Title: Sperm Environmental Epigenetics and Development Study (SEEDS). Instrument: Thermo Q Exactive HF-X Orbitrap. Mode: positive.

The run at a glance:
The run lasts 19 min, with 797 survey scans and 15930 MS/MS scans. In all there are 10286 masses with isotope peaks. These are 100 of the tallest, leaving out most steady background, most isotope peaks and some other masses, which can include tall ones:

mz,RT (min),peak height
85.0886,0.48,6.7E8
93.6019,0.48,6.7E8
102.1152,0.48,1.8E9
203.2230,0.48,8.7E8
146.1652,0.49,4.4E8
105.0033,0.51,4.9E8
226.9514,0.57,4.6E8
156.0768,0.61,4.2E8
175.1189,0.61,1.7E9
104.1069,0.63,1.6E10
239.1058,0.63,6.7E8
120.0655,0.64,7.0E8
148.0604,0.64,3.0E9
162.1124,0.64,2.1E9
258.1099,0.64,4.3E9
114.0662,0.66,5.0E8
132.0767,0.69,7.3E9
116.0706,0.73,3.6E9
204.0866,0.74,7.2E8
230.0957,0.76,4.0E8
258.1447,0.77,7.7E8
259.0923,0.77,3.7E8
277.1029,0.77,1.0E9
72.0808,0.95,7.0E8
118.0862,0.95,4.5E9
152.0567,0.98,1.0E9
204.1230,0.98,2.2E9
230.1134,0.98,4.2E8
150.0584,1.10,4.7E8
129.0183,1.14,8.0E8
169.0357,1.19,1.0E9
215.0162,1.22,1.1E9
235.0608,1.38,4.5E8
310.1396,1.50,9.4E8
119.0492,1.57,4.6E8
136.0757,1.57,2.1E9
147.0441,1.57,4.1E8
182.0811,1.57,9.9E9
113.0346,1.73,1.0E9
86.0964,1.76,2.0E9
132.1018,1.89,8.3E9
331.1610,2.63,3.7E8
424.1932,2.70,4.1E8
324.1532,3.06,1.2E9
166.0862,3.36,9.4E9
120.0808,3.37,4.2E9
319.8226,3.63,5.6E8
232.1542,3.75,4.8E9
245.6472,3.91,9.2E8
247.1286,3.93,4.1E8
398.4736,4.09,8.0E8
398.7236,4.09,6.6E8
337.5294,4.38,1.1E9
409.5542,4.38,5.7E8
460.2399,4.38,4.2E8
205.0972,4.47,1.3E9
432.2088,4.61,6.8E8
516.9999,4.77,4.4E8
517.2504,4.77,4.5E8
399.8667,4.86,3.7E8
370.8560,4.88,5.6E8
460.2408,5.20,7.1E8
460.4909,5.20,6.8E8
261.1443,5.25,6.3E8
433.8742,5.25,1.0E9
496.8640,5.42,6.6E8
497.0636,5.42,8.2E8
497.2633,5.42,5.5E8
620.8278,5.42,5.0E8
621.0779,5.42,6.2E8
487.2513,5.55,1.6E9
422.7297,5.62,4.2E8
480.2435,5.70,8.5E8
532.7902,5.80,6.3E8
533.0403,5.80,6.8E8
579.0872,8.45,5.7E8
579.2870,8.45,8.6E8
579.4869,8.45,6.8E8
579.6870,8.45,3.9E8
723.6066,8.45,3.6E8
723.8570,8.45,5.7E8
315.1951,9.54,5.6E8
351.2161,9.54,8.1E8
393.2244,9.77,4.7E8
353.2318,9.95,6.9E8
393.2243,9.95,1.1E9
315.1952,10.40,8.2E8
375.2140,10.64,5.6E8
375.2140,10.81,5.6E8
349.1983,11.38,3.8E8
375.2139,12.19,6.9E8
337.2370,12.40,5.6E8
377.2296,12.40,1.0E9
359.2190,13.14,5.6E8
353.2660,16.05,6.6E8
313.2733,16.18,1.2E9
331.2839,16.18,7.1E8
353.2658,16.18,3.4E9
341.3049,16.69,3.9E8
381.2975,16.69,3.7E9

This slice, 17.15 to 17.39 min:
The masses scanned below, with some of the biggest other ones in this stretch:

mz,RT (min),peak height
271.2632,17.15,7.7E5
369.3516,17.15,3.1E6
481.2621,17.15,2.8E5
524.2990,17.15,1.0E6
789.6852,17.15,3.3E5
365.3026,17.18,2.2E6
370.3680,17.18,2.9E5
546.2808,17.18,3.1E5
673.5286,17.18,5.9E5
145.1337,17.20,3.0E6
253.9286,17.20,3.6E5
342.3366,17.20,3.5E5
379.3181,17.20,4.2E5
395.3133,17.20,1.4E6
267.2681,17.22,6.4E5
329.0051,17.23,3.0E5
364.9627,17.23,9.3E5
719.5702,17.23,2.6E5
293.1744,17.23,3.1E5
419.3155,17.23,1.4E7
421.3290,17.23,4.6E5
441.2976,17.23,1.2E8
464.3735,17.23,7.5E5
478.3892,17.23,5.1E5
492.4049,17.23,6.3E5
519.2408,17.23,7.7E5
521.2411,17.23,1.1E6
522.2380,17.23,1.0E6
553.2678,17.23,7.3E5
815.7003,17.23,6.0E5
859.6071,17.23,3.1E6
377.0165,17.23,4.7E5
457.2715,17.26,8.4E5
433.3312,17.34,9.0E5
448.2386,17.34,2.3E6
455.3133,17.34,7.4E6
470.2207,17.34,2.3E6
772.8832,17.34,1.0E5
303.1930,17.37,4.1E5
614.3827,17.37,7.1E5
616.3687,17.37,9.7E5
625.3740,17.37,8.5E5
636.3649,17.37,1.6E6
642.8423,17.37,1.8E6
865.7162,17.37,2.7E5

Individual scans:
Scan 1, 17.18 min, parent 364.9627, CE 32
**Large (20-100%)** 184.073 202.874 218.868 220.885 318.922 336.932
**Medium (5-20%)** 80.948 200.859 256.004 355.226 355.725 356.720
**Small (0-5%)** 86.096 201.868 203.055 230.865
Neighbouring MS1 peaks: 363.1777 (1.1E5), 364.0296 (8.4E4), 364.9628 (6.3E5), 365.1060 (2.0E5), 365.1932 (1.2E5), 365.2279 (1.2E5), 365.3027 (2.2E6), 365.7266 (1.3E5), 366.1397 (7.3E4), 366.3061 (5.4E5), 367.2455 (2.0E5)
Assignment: Likely inorganic or metal-containing ion. The spectrum may be mixed.

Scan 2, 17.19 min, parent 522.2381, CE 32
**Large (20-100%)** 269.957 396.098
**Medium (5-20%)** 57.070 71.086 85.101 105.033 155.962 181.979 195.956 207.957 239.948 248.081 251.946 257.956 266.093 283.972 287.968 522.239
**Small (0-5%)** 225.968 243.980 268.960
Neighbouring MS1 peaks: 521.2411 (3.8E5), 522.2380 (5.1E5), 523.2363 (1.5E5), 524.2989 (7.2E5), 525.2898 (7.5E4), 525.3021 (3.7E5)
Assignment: By mass alone: 85.101 C6H13+, 71.086 C5H11+, 57.070 C4H9+.

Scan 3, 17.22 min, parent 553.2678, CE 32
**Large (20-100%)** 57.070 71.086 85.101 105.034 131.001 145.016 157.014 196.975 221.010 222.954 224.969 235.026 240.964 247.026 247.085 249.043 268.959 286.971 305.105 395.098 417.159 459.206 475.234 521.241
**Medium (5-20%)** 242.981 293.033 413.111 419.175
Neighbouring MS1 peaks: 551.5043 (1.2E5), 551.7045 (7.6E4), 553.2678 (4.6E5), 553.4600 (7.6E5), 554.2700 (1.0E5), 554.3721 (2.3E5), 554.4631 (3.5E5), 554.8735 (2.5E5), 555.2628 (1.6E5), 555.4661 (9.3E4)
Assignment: Neutral losses: CH4O to 521.241. By mass alone: 85.101 C6H13+, 71.086 C5H11+, 57.070 C4H9+. The spectrum may be mixed.

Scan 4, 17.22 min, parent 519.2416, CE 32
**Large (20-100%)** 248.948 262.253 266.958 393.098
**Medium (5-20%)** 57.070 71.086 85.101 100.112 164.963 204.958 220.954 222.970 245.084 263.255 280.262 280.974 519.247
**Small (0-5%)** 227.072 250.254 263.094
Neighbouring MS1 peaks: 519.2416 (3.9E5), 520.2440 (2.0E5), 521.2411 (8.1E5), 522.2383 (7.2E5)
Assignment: By mass alone: 100.112 C6H14N+, 85.101 C6H13+, 71.086 C5H11+, 57.070 C4H9+.

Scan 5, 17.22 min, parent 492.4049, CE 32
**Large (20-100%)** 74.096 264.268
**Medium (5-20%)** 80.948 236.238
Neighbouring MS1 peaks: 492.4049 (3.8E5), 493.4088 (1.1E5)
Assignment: Ion formula probably C30H54NO4+.
Peak formulas, by exact mass: m/z 264.268 C18H34N+ | m/z 236.238 C16H30N+ | m/z 74.096 C4H12N+

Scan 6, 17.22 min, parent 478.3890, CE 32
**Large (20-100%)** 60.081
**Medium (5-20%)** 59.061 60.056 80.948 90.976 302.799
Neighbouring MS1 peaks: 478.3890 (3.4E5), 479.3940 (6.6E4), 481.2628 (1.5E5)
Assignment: Ion formula probably C29H52NO4+. A better scan would help confirm this.
Peak formulas, by exact mass: m/z 60.081 C3H10N+

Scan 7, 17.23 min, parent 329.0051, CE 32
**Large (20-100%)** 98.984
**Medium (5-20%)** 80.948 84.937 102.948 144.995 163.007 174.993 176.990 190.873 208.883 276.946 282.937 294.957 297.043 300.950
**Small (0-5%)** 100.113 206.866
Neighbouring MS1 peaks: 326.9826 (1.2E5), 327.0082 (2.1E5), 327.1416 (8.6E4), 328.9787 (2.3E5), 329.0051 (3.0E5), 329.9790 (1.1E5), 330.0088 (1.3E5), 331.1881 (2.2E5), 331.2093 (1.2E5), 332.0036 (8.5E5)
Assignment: Likely inorganic or metal-containing ion.

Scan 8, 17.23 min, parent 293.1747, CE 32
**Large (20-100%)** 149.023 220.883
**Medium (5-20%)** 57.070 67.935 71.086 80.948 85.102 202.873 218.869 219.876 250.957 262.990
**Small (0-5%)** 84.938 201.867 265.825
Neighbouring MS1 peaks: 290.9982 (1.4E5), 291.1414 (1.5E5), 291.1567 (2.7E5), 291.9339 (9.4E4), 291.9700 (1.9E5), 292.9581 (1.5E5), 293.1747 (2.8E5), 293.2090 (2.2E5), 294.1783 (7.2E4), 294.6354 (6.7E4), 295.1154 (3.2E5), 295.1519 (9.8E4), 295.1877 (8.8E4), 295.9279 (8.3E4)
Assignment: The ion is C17H25O4+.
Peak formulas, by exact mass: m/z 149.023 C8H5O3+ | m/z 85.102 C6H13+ | m/z 71.086 C5H11+ | m/z 57.070 C4H9+

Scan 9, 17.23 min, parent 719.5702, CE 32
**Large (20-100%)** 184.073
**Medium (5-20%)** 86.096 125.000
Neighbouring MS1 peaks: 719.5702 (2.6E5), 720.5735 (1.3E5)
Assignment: Likely formula C39H79N2O7P ([M+H]+, ion C39H80N2O7P+).
Peak formulas, by exact mass: m/z 184.073 C5H15NO4P+ | m/z 125.000 C2H6O4P+ | m/z 86.096 C5H12N+

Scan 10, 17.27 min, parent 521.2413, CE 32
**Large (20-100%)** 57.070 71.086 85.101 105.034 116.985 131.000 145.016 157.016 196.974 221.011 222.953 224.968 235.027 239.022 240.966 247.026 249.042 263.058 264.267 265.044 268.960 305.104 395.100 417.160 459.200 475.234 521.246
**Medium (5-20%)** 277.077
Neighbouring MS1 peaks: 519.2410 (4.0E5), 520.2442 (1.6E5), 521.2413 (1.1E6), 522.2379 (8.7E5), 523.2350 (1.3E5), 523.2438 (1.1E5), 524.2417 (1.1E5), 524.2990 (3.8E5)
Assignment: By mass alone: 85.101 C6H13+, 71.086 C5H11+, 57.070 C4H9+.

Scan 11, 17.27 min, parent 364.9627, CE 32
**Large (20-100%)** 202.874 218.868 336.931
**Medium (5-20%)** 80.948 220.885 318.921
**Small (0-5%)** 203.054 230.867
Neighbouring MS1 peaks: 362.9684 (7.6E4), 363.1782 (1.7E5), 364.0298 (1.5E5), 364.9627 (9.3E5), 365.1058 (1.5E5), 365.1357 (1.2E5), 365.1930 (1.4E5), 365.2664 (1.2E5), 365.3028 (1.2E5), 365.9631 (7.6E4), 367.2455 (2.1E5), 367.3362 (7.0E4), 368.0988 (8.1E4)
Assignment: Likely inorganic or metal-containing ion.

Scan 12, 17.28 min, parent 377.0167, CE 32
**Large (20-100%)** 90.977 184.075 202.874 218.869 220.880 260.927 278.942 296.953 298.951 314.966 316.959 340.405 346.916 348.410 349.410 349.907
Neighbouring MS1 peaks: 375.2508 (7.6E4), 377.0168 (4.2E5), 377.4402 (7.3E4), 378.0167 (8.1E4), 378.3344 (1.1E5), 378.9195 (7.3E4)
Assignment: Likely inorganic or metal-containing ion.

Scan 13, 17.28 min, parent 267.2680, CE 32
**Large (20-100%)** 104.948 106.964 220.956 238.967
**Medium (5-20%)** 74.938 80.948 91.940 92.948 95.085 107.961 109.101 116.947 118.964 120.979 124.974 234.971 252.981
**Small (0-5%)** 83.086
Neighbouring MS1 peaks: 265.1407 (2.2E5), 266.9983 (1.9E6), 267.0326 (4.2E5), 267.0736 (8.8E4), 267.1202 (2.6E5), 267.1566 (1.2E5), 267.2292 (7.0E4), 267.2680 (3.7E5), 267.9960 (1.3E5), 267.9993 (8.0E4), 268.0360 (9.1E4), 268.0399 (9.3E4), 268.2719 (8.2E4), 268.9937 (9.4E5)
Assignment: Ion formula probably C18H35O+. Some main peaks are unassigned, so the spectrum may be mixed. The spectrum may be mixed.

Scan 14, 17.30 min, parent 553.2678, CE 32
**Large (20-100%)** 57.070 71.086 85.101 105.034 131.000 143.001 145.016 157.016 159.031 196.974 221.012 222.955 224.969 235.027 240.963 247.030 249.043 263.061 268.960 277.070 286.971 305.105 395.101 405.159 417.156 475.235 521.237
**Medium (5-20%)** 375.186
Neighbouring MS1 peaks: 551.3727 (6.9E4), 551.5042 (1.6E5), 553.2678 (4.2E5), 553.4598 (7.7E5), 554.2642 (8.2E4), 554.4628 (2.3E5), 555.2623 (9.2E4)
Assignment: By mass alone: 85.101 C6H13+, 71.086 C5H11+, 57.070 C4H9+. The spectrum may be mixed.

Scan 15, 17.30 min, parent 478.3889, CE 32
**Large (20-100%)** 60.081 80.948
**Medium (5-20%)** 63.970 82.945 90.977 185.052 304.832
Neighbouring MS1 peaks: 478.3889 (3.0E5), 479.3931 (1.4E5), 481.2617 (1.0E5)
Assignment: Ion formula probably C29H52NO4+. A better scan would help confirm this.
Peak formulas, by exact mass: m/z 60.081 C3H10N+

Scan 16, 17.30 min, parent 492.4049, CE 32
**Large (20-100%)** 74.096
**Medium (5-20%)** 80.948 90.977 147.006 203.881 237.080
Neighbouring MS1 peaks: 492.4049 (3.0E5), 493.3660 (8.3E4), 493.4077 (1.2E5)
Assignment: By mass alone: 74.096 C4H12N+. Formula candidates: C30H54NO4+ 0.28.

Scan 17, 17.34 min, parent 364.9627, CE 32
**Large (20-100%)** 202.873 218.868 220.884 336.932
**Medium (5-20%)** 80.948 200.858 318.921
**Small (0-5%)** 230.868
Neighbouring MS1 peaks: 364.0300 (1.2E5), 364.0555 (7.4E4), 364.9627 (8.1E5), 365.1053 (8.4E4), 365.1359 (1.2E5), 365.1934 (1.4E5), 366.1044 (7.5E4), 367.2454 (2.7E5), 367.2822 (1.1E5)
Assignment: Likely inorganic or metal-containing ion.

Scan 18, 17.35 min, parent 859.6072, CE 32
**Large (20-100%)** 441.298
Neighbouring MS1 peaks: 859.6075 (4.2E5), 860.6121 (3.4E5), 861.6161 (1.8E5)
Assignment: Ion formula probably C52H84NaO8+.
Peak formulas, by exact mass: m/z 441.298 C26H42NaO4+

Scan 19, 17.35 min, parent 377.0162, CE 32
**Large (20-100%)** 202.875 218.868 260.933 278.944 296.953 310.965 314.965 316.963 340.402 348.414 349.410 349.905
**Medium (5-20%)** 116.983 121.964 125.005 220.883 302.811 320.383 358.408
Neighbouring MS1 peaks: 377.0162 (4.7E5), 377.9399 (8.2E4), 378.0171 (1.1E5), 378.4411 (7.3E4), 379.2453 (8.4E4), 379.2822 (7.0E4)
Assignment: Likely inorganic or metal-containing ion. A better scan would help confirm this.

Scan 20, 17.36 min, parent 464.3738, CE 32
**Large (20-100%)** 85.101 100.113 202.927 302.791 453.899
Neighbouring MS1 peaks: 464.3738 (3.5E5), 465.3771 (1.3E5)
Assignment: The ion is C28H50NO4+.

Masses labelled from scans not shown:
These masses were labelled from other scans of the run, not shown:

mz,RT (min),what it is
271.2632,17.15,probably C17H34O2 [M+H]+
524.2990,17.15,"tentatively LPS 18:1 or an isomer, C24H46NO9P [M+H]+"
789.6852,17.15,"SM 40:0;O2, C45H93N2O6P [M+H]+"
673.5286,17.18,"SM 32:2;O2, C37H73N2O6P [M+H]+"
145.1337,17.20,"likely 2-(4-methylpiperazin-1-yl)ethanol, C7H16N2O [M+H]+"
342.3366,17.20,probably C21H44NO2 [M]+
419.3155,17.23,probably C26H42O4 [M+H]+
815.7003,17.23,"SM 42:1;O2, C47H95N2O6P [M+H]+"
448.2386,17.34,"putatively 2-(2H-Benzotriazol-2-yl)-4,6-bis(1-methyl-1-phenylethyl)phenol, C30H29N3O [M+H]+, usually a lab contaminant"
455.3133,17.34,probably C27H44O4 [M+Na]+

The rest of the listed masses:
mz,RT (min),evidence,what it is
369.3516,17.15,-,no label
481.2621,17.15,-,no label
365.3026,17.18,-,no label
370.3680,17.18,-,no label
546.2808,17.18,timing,probably [M+Na]+ of the molecule that gives 524.2990 (tentatively LPS 18:1 or an isomer)
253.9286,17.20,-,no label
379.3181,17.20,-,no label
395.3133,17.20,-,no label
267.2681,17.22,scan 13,tentatively C18H35O+ (the spectrum may be mixed)
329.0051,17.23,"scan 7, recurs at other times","probably an inorganic or metal-containing ion (perhaps background, or a peak's tail)"
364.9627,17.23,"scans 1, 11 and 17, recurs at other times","probably an inorganic or metal-containing ion (perhaps background, or a peak's tail)"
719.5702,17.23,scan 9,probably C39H79N2O7P [M+H]+
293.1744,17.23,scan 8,C17H25O4+
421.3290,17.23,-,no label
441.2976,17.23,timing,probably [M+Na]+ of the molecule that gives 419.3155 (C26H42O4)
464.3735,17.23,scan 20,probably C28H50NO4+
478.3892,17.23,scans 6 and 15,tentatively C29H52NO4+
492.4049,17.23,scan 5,tentatively C30H54NO4+
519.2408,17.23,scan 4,no label
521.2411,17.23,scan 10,no label
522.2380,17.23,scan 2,no label
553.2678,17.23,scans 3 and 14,no label
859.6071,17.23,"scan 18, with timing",probably [2M+Na]+ of the molecule that gives 419.3155 (C26H42O4)
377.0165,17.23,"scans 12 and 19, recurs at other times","probably an inorganic or metal-containing ion (perhaps background, or a peak's tail)"
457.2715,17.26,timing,probably [M+K]+ of the molecule that gives 419.3155 (C26H42O4)
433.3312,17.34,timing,probably [M+H]+ of the molecule that gives 455.3133 (C27H44O4)
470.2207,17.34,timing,"probably [M+Na]+ of the molecule that gives 448.2386 (C30H29N3O), usually a lab contaminant"
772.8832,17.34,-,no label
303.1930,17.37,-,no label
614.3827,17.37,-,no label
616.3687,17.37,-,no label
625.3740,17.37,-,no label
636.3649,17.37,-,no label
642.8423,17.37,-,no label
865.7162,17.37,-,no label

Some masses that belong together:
- At 17.15 min, 2 masses probably come from one molecule, tentatively LPS 18:1 or an isomer (C24H46NO9P): 524.2990 [M+H]+ and 546.2808 [M+Na]+.
- At 17.23 min, 4 masses probably come from one molecule, C26H42O4: 419.3155 [M+H]+, 441.2976 [M+Na]+, 457.2715 [M+K]+ and 859.6071 [2M+Na]+.
- At 17.34 min, 2 masses probably come from one molecule, putatively 2-(2H-Benzotriazol-2-yl)-4,6-bis(1-methyl-1-phenylethyl)phenol (C30H29N3O), usually a lab contaminant: 448.2386 [M+H]+ and 470.2207 [M+Na]+.
- At 17.34 min, 2 masses probably come from one molecule, C27H44O4: 455.3133 [M+Na]+ and 433.3312 [M+H]+.